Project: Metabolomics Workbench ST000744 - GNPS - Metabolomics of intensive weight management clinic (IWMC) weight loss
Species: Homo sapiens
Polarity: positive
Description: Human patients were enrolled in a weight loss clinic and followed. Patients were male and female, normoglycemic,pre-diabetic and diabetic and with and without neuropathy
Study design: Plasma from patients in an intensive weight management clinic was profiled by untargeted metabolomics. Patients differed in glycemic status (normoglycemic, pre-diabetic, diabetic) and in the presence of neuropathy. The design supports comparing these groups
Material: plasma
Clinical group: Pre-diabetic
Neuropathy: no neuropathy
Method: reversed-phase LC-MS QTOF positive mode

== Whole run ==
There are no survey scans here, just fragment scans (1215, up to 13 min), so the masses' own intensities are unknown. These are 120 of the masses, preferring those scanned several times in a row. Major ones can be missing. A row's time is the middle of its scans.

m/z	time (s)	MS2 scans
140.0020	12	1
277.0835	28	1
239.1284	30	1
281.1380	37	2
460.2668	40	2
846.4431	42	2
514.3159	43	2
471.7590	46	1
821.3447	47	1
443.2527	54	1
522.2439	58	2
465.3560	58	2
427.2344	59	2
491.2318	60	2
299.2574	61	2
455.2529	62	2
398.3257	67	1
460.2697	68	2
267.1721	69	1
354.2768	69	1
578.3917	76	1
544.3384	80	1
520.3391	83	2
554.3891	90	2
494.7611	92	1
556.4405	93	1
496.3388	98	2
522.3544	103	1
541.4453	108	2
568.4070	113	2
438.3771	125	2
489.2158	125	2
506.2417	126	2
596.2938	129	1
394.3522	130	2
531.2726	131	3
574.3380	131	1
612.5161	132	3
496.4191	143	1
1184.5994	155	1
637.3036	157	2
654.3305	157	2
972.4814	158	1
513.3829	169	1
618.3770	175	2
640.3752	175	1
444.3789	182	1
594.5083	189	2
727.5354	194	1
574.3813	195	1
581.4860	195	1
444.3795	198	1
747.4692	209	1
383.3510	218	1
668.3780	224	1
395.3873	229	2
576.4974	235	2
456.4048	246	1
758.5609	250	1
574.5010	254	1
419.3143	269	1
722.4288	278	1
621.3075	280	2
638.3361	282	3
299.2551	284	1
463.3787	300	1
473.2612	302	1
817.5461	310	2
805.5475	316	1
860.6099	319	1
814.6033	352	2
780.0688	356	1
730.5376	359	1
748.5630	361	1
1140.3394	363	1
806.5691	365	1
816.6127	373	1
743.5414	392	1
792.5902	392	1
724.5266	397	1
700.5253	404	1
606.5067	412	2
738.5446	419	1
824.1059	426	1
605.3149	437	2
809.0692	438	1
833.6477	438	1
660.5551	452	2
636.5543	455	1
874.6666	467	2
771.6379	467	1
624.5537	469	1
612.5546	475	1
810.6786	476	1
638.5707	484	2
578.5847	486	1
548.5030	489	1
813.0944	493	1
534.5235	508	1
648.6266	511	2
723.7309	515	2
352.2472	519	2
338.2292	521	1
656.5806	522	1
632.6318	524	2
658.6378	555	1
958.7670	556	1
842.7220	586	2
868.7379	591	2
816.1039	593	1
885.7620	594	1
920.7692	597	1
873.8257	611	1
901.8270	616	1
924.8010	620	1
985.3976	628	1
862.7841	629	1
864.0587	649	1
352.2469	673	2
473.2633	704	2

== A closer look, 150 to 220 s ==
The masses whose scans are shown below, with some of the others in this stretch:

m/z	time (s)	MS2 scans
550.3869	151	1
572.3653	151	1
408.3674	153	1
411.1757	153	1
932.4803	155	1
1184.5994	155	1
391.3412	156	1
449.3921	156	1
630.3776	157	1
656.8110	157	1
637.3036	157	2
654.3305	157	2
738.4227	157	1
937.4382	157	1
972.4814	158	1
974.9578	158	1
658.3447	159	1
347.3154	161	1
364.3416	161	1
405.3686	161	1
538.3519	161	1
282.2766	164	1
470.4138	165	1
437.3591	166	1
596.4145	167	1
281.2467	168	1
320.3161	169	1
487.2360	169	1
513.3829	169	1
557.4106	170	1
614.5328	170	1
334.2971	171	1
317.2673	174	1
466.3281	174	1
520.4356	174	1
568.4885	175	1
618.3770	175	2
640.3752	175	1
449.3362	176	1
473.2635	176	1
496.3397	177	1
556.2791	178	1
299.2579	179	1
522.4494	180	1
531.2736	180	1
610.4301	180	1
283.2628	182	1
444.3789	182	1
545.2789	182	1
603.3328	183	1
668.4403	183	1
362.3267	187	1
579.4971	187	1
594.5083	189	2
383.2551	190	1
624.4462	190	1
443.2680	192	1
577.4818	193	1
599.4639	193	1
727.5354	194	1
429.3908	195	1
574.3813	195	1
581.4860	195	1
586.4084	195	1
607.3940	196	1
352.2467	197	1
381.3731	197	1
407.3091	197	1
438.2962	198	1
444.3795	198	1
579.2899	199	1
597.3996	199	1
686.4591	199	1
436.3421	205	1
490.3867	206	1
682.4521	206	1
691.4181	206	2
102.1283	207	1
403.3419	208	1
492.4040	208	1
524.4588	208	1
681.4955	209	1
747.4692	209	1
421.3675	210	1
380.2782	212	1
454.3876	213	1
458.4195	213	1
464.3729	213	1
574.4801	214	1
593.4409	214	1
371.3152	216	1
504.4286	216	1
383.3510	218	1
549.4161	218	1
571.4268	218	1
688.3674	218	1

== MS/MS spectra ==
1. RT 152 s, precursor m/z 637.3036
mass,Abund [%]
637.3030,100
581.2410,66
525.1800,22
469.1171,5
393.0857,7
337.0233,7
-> Tentative composition C33H51O8P2+. This ion alone may not settle the call.
Assigned peaks: m/z 337.0233 C11H15O8P2+; m/z 393.0857 C15H23O8P2+; m/z 469.1171 C21H27O8P2+; m/z 525.1800 C25H35O8P2+; m/z 581.2410 C29H43O8P2+; m/z 637.3030 precursor

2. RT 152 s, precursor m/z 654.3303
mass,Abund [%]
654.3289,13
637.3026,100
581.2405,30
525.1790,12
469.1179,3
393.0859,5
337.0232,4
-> Tentatively CC(C)(C)c1ccc(OP2(=O)OCC3(CO2)COP(=O)(Oc2ccc(C(C)(C)C)cc2C(C)(C)C)OC3)c(C(C)(C)C)c1 (C33H50O8P2, [M+NH4]+).
Assigned peaks: m/z 393.0859 C15H23O8P2+; m/z 525.1790 C25H35O8P2+; m/z 581.2405 C29H43O8P2+; m/z 637.3026 C33H51O8P2+; m/z 654.3289 precursor
Structure candidates for C33H50O8P2 [M+NH4]+, most likely first: CC(C)(C)c1ccc(OP2(=O)OCC3(CO2)COP(=O)(Oc2ccc(C(C)(C)C)cc2C(C)(C)C)OC3)c(C(C)(C)C)c1, p=0.63; other, p=0.37

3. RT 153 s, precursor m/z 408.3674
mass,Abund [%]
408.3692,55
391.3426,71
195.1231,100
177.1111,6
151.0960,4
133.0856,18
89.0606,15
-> [M+NH4]+ of C22H46O5; a weak lead is 2-[2-[2-(2-tetradecoxyethoxy)ethoxy]ethoxy]ethanol, CCCCCCCCCCCCCCOCCOCCOCCOCCO or something close to it.
Assigned peaks: m/z 195.1231 C8H19O5+; m/z 391.3426 C22H47O5+; m/z 408.3692 precursor

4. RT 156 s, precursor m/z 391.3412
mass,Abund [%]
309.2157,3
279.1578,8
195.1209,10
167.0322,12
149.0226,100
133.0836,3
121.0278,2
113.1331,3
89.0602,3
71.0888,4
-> Appears at about the same time as scan 3, and together they fit one molecule, C22H46O5, as [M+NH4]+ there and [M+H]+ here. That would make the ion C22H47O5+.

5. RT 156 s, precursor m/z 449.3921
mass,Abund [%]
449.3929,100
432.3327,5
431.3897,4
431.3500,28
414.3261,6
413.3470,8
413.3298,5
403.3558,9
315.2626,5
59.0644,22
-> Tentative composition C24H53N2O5+. This ion alone may not settle the call.

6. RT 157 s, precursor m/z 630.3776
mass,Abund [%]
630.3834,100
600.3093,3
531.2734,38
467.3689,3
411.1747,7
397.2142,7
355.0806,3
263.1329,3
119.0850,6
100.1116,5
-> By mass alone: 119.0850 C9H11+, 100.1116 C6H14N+.

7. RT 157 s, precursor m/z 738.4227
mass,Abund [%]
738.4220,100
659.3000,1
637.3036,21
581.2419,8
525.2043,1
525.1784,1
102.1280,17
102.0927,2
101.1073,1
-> By mass alone: 102.1280 C6H16N+, 101.1073 C5H13N2+.

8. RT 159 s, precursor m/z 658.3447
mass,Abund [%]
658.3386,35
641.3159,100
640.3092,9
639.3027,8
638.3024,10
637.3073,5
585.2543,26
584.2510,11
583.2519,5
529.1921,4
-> Tentative formulas, best first: C36H49N3NaO7+ 0.12; C39H46F2N3O4+ 0.10.

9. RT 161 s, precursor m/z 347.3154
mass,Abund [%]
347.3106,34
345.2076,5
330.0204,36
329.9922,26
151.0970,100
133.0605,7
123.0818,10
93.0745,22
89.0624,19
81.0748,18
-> Tentative composition C20H43O4+.

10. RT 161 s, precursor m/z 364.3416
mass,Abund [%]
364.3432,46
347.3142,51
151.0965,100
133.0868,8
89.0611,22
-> Likely 2-[2-(2-tetradecoxyethoxy)ethoxy]ethanol, CCCCCCCCCCCCCCOCCOCCOCCO or a close isomer (C20H42O4, [M+NH4]+).
Assigned peaks: m/z 151.0965 C6H15O4+; m/z 347.3142 C20H43O4+; m/z 364.3432 precursor

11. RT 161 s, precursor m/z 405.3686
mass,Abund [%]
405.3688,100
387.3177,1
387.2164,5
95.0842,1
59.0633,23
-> Tentative composition C22H49N2O4+. This ion alone may not settle the call.

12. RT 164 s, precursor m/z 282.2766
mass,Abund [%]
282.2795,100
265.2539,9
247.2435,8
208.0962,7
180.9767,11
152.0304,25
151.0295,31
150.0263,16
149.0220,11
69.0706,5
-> By mass alone: 69.0706 C5H9+.

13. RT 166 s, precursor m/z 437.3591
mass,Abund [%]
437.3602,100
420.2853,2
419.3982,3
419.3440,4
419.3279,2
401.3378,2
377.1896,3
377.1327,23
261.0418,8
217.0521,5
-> Tentative composition C25H50NaO4+. This ion alone may not settle the call.

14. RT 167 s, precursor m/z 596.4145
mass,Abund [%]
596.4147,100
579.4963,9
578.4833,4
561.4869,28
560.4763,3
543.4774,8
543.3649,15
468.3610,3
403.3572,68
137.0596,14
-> Likely formula C33H54O8 ([M+NH4]+, ion C33H58NO8+).
Assigned peaks: m/z 137.0596 C8H9O2+; m/z 403.3572 C27H47O2+; m/z 543.3649 C33H51O6+; m/z 596.4147 precursor

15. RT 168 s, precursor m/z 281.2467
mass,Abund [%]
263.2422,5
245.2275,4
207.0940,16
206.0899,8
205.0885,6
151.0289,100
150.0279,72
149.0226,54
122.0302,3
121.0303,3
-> The ion is C18H33O2+. Possibly formed in the source. Some main peaks are unassigned, so the spectrum may be mixed.

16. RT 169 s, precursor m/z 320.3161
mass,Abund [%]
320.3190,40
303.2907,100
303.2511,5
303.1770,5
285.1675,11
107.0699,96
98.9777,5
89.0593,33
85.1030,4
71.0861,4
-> [M+NH4]+ of C18H38O3; a weak lead is 2-(2-tetradecoxyethoxy)ethanol, CCCCCCCCCCCCCCOCCOCCO or something close to it.
Assigned peaks: m/z 71.0861 C5H11+; m/z 107.0699 C4H11O3+; m/z 303.2907 C18H39O3+; m/z 320.3190 precursor

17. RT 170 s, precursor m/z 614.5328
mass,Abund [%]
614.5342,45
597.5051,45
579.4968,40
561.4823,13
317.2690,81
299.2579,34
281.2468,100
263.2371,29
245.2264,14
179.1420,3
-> Likely formula C36H68O6 ([M+NH4]+, ion C36H72NO6+).
Assigned peaks: m/z 245.2264 C18H29+; m/z 263.2371 C18H31O+; m/z 281.2468 C18H33O2+; m/z 299.2579 C18H35O3+; m/z 317.2690 C18H37O4+; m/z 579.4968 C36H67O5+; m/z 597.5051 C36H69O6+; m/z 614.5342 precursor

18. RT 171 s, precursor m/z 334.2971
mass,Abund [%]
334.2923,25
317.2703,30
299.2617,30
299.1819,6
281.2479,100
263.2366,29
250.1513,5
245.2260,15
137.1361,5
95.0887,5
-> [M+NH4]+ of C18H36O4; a weak lead is 9,10-Dihydroxystearic acid, CCCCCCCCC(O)C(O)CCCCCCCC(=O)O or something close to it.
Assigned peaks: m/z 245.2260 C18H29+; m/z 263.2366 C18H31O+; m/z 281.2479 C18H33O2+; m/z 317.2703 C18H37O4+; m/z 334.2923 precursor

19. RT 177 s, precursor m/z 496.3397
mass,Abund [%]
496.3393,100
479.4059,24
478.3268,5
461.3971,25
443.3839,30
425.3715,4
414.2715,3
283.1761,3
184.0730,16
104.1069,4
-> Lipid: LPC 16:0 (C24H50NO7P, [M+H]+).
Assigned peaks: m/z 104.1069 C5H14NO+; m/z 184.0730 C5H15NO4P+; m/z 478.3268 C24H49NO6P+; m/z 496.3393 precursor

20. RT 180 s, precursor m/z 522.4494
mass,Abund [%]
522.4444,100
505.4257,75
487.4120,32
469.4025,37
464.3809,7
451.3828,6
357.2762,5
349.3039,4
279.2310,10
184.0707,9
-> Tentative formulas, best first: C32H60NO4+ 0.77. Top candidate: [M+NH4]+ of C32H56O4. If C32H60NO4+: assigned product ions: 505.4257 C32H57O4+, 487.4120 C32H55O3+, 469.4025 C32H53O2+, 279.2310 C18H31O2+. Losses from the precursor: NH3 to 505.4257, H2O + NH3 to 487.4120.

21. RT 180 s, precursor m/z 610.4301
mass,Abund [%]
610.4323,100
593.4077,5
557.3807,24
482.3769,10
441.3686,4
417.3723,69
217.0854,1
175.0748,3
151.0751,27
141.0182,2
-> Likely formula C34H56O8 ([M+NH4]+, ion C34H60NO8+). Likely class: Prenol lipids.
Assigned peaks: m/z 151.0751 C9H11O2+; m/z 417.3723 C28H49O2+; m/z 482.3769 C32H50O3+•; m/z 557.3807 C34H53O6+; m/z 593.4077 C34H57O8+; m/z 610.4323 precursor
Structure candidates for C34H56O8 [M+NH4]+, most likely first: Cc1c(OC2OC(C(=O)O)C(O)C(O)C2O)cc2c(c1C)OC(C)(CCCC(C)CCCC(C)CCCC(C)C)CC2 (in silico), p=0.19; other, p=0.81

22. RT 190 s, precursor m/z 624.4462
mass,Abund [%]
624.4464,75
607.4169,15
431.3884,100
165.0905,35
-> Likely formula C35H58O8 ([M+NH4]+, ion C35H62NO8+). Likely class: Prenol lipids.
Assigned peaks: m/z 165.0905 C10H13O2+; m/z 431.3884 C29H51O2+; m/z 607.4169 C35H59O8+; m/z 624.4464 precursor
Structure candidates for C35H58O8 [M+NH4]+, most likely first: Cc1c(C)c2c(c(C)c1OC1OC(C(=O)O)C(O)C(O)C1O)CCC(C)(CCCC(C)CCCC(C)CCCC(C)C)O2 (in silico), p=0.23; other, p=0.77

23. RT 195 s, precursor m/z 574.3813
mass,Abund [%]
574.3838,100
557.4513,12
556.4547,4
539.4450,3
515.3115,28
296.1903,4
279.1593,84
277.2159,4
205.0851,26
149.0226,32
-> Likely formula C28H58NO7P ([M+Na]+, ion C28H58NNaO7P+). Likely class: Glycerophospholipids.
Assigned peaks: m/z 149.0226 C8H5O3+; m/z 205.0851 C12H13O3+; m/z 277.2159 C18H29O2+; m/z 279.1593 C16H23O4+; m/z 515.3115 C25H49NaO7P+; m/z 574.3838 precursor

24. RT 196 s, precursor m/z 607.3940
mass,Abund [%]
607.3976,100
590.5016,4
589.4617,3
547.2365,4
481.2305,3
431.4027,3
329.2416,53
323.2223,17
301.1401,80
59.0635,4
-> Tentative formulas, best first: C33H55N2O8+ 0.12.

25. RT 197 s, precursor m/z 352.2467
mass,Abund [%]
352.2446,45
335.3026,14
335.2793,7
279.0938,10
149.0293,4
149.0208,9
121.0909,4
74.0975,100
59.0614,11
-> The ion is C20H34NO4+. A better scan would help confirm this.

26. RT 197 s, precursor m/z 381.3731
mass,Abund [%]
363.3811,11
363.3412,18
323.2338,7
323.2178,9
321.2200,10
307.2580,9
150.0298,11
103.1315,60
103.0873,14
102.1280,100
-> By mass alone: 103.0873 C4H11N2O+, 102.1280 C6H16N+.

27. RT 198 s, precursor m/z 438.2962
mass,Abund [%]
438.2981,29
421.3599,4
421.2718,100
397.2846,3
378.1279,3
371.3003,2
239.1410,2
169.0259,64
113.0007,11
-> Tentative formulas, best first: C21H45NO6P+ 0.77; C26H41NNaO3+ 0.08. If C21H45NO6P+: peaks explained: 421.2718 C21H42O6P+, 169.0259 C4H10O5P+, 113.0007 CH6O4P+. Losses from the precursor: NH3 to 421.2718.

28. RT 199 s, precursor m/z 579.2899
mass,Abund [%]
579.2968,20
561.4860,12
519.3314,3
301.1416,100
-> The ion is C32H44NaO8+.

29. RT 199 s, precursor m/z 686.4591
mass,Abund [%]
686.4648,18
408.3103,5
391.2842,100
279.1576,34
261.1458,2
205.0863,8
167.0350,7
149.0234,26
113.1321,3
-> Tentative composition C40H64NO8+. This ion alone may not settle the call.
Assigned peaks: m/z 149.0234 C8H5O3+; m/z 205.0863 C12H13O3+; m/z 279.1576 C16H23O4+; m/z 391.2842 C24H39O4+; m/z 408.3103 C24H42NO4+; m/z 686.4648 precursor

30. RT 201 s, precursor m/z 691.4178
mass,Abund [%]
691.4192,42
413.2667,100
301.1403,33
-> Tentative composition C40H60NaO8+.
Assigned peaks: m/z 301.1403 C16H22NaO4+; m/z 691.4192 precursor

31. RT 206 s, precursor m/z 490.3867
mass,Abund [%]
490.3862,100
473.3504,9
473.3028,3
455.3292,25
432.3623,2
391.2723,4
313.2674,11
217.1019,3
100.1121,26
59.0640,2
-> Tentative composition C30H52NO4+. A better scan would help confirm this.

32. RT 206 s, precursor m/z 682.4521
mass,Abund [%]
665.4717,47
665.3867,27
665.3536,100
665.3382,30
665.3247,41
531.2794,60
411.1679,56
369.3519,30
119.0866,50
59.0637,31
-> Not annotated.

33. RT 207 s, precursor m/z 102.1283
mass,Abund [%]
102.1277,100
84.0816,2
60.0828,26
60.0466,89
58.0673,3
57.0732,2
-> Tentative composition C6H16N+.

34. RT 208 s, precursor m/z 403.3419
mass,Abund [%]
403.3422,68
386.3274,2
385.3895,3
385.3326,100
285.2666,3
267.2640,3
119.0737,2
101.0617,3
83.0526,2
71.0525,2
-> Tentative formulas, best first: C23H47O5+ 0.60; C24H43N4O+ 0.38. Top candidate: [M+H]+ of C23H46O5. Losses from the precursor: H2O to 385.3326.

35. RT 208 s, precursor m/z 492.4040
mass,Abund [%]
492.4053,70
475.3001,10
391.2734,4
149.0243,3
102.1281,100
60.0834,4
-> Tentative composition C30H54NO4+.

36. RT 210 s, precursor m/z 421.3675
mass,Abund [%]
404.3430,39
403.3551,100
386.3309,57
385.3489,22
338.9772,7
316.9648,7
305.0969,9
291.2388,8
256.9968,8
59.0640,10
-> Losses from the precursor: NH3 to 404.3430, H2O + NH3 to 386.3309.

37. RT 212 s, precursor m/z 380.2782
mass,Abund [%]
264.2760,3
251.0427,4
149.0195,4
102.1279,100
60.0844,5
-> Tentative formulas, best first: C22H38NO4+ 0.40. By mass alone: 102.1279 C6H16N+.

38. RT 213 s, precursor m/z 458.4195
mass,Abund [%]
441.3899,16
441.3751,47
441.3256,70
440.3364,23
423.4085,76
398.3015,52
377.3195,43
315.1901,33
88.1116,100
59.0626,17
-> By mass alone: 88.1116 C5H14N+.

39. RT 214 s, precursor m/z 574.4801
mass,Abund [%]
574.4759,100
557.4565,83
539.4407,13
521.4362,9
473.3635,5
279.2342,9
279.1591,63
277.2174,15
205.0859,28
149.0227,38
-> Tentative formulas, best first: C34H65NNaO4+ 0.11. Losses from the precursor: NH3 to 557.4565.

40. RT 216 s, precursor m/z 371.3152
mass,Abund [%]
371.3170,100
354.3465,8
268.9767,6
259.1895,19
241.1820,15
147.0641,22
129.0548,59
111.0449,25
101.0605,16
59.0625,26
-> Tentatively Di(2-ethylhexyl) adipate, CCCCC(CC)COC(=O)CCCCC(=O)OCC(CC)CCCC (C22H42O4, [M+H]+). Likely class: Fatty Acyls. A better scan would help confirm this.
Assigned peaks: m/z 101.0605 C5H9O2+; m/z 111.0449 C6H7O2+; m/z 129.0548 C6H9O3+; m/z 259.1895 C14H27O4+; m/z 371.3170 precursor
Structure candidates for C22H42O4 [M+H]+, most likely first: Di(2-ethylhexyl) adipate, CCCCC(CC)COC(=O)CCCCC(=O)OCC(CC)CCCC, p=0.50; Dioctyl adipate, CCCCCCCCOC(=O)CCCCC(=O)OCCCCCCCC, p=0.11; other, p=0.39

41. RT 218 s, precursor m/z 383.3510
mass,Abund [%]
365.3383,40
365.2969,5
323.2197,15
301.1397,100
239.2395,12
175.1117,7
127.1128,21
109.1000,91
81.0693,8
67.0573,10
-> Tentative composition C24H47O3+. This ion alone may not settle the call.

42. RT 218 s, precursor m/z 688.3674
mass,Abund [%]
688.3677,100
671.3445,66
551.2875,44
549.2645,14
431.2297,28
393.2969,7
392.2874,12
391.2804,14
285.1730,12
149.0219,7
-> Losses from the precursor: NH3 to 671.3445.

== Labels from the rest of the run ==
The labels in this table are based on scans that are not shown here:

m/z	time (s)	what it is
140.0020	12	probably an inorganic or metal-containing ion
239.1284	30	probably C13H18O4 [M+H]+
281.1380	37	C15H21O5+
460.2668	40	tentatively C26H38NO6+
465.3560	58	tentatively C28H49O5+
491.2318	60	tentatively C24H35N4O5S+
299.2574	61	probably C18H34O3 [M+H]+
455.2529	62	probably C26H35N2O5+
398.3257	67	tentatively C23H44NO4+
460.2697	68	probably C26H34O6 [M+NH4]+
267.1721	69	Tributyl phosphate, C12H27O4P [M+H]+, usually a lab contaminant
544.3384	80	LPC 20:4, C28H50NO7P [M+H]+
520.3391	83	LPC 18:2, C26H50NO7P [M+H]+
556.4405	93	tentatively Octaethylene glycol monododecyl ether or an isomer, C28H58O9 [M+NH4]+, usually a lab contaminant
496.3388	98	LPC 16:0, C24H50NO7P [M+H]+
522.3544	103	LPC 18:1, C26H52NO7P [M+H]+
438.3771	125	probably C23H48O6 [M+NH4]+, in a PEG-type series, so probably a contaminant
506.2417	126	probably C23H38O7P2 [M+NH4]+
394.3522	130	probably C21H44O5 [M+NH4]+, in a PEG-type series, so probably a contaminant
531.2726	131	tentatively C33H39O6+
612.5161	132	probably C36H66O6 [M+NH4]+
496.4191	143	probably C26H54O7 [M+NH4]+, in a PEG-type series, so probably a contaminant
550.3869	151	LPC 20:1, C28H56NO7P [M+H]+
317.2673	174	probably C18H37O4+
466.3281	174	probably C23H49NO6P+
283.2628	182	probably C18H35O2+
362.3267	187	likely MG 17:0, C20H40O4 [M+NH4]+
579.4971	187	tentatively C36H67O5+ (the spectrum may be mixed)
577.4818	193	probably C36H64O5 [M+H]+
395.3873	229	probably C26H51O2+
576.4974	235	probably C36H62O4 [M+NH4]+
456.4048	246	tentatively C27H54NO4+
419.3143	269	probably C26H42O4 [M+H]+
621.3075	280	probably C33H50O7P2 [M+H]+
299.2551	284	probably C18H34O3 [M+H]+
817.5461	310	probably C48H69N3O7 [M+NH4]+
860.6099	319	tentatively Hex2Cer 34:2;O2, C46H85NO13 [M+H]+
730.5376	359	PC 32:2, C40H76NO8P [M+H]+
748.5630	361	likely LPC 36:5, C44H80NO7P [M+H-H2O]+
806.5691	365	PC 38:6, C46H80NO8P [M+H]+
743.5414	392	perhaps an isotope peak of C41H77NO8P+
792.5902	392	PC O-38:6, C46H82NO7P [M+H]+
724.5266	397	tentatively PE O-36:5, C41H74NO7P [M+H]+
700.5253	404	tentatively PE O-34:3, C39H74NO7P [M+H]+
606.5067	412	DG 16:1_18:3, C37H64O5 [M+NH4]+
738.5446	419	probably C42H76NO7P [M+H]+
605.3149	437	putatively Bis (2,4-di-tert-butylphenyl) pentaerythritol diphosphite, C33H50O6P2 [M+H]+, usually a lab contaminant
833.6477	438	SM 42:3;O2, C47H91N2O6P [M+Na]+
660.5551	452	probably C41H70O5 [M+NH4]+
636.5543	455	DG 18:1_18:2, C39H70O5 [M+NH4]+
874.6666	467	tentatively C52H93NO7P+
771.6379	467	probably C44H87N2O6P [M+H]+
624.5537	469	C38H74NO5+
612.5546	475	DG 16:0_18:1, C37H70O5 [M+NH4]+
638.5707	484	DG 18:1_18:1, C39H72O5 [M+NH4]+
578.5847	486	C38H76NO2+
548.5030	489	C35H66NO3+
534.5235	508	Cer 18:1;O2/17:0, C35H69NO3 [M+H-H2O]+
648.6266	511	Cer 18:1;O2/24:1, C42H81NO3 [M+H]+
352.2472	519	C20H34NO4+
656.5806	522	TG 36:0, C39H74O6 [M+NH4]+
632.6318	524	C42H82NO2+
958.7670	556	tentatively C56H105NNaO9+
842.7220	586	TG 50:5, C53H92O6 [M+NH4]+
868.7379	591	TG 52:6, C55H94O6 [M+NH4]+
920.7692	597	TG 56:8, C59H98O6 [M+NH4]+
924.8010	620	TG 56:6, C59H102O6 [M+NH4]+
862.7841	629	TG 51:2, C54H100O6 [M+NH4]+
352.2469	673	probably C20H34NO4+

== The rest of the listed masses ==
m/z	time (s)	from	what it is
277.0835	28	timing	probably [M+K]+ of the molecule that gives 239.1284 (C13H18O4)
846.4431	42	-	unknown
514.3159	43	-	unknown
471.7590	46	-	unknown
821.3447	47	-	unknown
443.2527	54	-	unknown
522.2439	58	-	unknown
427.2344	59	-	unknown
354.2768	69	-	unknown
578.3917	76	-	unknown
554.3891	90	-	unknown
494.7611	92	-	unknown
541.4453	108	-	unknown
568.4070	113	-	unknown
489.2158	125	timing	probably [M+H]+ of the molecule that gives 506.2417 (C23H38O7P2)
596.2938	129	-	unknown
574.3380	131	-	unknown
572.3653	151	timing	probably [M+Na]+ of the molecule that gives 550.3869 (LPC 20:1)
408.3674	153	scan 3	tentatively 2-[2-[2-(2-tetradecoxyethoxy)ethoxy]ethoxy]ethanol or an isomer, C22H46O5 [M+NH4]+, usually a lab contaminant
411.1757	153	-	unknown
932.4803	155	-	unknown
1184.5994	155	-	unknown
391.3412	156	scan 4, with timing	probably [M+H]+ of the molecule that gives 408.3674 (C22H46O5), usually a lab contaminant
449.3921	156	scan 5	tentatively C24H53N2O5+
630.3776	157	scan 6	unknown
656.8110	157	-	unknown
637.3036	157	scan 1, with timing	probably [M+H]+ of the molecule that gives 654.3305 (C33H50O8P2), usually a lab contaminant
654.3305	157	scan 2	tentatively CC(C)(C)c1ccc(OP2(=O)OCC3(CO2)COP(=O)(Oc2ccc(C(C)(C)C)cc2C(C)(C)C)OC3)c(C(C)(C)C)c1, C33H50O8P2 [M+NH4]+, usually a lab contaminant
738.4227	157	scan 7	unknown
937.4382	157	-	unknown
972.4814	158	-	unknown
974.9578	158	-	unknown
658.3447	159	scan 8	unknown
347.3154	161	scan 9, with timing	probably [M+H]+ of the molecule that gives 364.3416 (likely 2-[2-(2-tetradecoxyethoxy)ethoxy]ethanol or an isomer), usually a lab contaminant
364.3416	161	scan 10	likely 2-[2-(2-tetradecoxyethoxy)ethoxy]ethanol or an isomer, C20H42O4 [M+NH4]+, usually a lab contaminant
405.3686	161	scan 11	tentatively C22H49N2O4+
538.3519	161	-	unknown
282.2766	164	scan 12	unknown
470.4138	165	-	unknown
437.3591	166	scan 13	tentatively C25H50NaO4+
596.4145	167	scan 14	probably C33H54O8 [M+NH4]+
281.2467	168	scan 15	probably C18H33O2+ (the spectrum may be mixed)
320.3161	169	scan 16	tentatively 2-(2-tetradecoxyethoxy)ethanol or an isomer, C18H38O3 [M+NH4]+, usually a lab contaminant
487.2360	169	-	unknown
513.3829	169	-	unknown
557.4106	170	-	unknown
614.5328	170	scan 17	probably C36H68O6 [M+NH4]+
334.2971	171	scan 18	tentatively 9,10-Dihydroxystearic acid or an isomer, C18H36O4 [M+NH4]+
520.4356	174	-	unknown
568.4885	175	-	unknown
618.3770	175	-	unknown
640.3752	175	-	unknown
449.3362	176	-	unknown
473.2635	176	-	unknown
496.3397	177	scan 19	LPC 16:0, C24H50NO7P [M+H]+
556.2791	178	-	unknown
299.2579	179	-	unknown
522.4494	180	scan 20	unknown
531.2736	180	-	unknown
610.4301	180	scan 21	probably C34H56O8 [M+NH4]+
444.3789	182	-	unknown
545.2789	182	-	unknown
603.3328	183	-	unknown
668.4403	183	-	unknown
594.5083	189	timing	probably [M+NH4]+ of the molecule that gives 577.4818 (C36H64O5)
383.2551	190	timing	probably [M+K]+ of the molecule that gives 362.3267 (likely MG 17:0)
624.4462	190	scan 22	probably C35H58O8 [M+NH4]+
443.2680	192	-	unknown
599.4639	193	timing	probably [M+Na]+ of the molecule that gives 577.4818 (C36H64O5)
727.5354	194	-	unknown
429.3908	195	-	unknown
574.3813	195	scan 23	probably C28H58NO7P [M+Na]+
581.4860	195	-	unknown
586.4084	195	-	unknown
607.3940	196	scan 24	unknown
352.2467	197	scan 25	probably C20H34NO4+
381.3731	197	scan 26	unknown
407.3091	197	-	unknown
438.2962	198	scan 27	unknown
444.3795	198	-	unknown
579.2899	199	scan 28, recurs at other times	C32H44NaO8+ (perhaps background, or a peak's tail)
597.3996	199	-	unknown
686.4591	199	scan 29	tentatively C40H64NO8+
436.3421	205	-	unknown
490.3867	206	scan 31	tentatively C30H52NO4+
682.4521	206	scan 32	unknown
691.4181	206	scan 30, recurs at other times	tentatively C40H60NaO8+ (perhaps background, or a peak's tail)
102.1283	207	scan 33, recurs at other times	tentatively C6H16N+ (perhaps background, or a peak's tail)
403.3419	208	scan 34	unknown
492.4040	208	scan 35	tentatively C30H54NO4+
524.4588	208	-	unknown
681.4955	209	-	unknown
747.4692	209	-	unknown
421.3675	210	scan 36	unknown
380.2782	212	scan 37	unknown
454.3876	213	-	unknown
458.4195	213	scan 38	unknown
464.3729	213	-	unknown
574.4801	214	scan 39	unknown
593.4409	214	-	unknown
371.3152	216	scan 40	tentatively Di(2-ethylhexyl) adipate, C22H42O4 [M+H]+, usually a lab contaminant
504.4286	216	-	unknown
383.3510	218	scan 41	tentatively C24H47O3+
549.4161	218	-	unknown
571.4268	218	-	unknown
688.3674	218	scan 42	unknown
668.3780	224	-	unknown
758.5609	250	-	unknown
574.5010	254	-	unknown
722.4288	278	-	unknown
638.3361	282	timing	probably [M+NH4]+ of the molecule that gives 621.3075 (C33H50O7P2)
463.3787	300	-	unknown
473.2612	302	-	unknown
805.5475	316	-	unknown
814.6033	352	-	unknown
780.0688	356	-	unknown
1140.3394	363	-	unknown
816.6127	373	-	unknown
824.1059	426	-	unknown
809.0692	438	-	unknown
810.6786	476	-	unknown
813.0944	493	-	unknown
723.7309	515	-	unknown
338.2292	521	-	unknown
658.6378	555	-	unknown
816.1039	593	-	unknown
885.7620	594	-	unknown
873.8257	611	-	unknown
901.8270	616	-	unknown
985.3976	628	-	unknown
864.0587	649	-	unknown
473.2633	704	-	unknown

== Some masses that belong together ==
- At 30 s, 2 masses probably come from one molecule, C13H18O4: 239.1284 [M+H]+ and 277.0835 [M+K]+.
- At 126 s, 2 masses probably come from one molecule, C23H38O7P2: 506.2417 [M+NH4]+ and 489.2158 [M+H]+.
- At 151 s, 2 masses probably come from one molecule, LPC 20:1 (C28H56NO7P): 550.3869 [M+H]+ and 572.3653 [M+Na]+.
- At 153 s, 2 masses probably come from one molecule, tentatively 2-[2-[2-(2-tetradecoxyethoxy)ethoxy]ethoxy]ethanol or an isomer (C22H46O5), usually a lab contaminant: 408.3674 [M+NH4]+ and 391.3412 [M+H]+.
- At 157 s, 2 masses probably come from one molecule, tentatively CC(C)(C)c1ccc(OP2(=O)OCC3(CO2)COP(=O)(Oc2ccc(C(C)(C)C)cc2C(C)(C)C)OC3)c(C(C)(C)C)c1 (C33H50O8P2), usually a lab contaminant: 654.3305 [M+NH4]+ and 637.3036 [M+H]+.
- At 161 s, 2 masses probably come from one molecule, likely 2-[2-(2-tetradecoxyethoxy)ethoxy]ethanol or an isomer (C20H42O4), usually a lab contaminant: 364.3416 [M+NH4]+ and 347.3154 [M+H]+.
- At 187 s, 2 masses probably come from one molecule, likely MG 17:0 (C20H40O4): 362.3267 [M+NH4]+ and 383.2551 [M+K]+.
- At 193 s, 3 masses probably come from one molecule, C36H64O5: 577.4818 [M+H]+, 599.4639 [M+Na]+ and 594.5083 [M+NH4]+.
- At 280 s, 2 masses probably come from one molecule, C33H50O7P2: 621.3075 [M+H]+ and 638.3361 [M+NH4]+.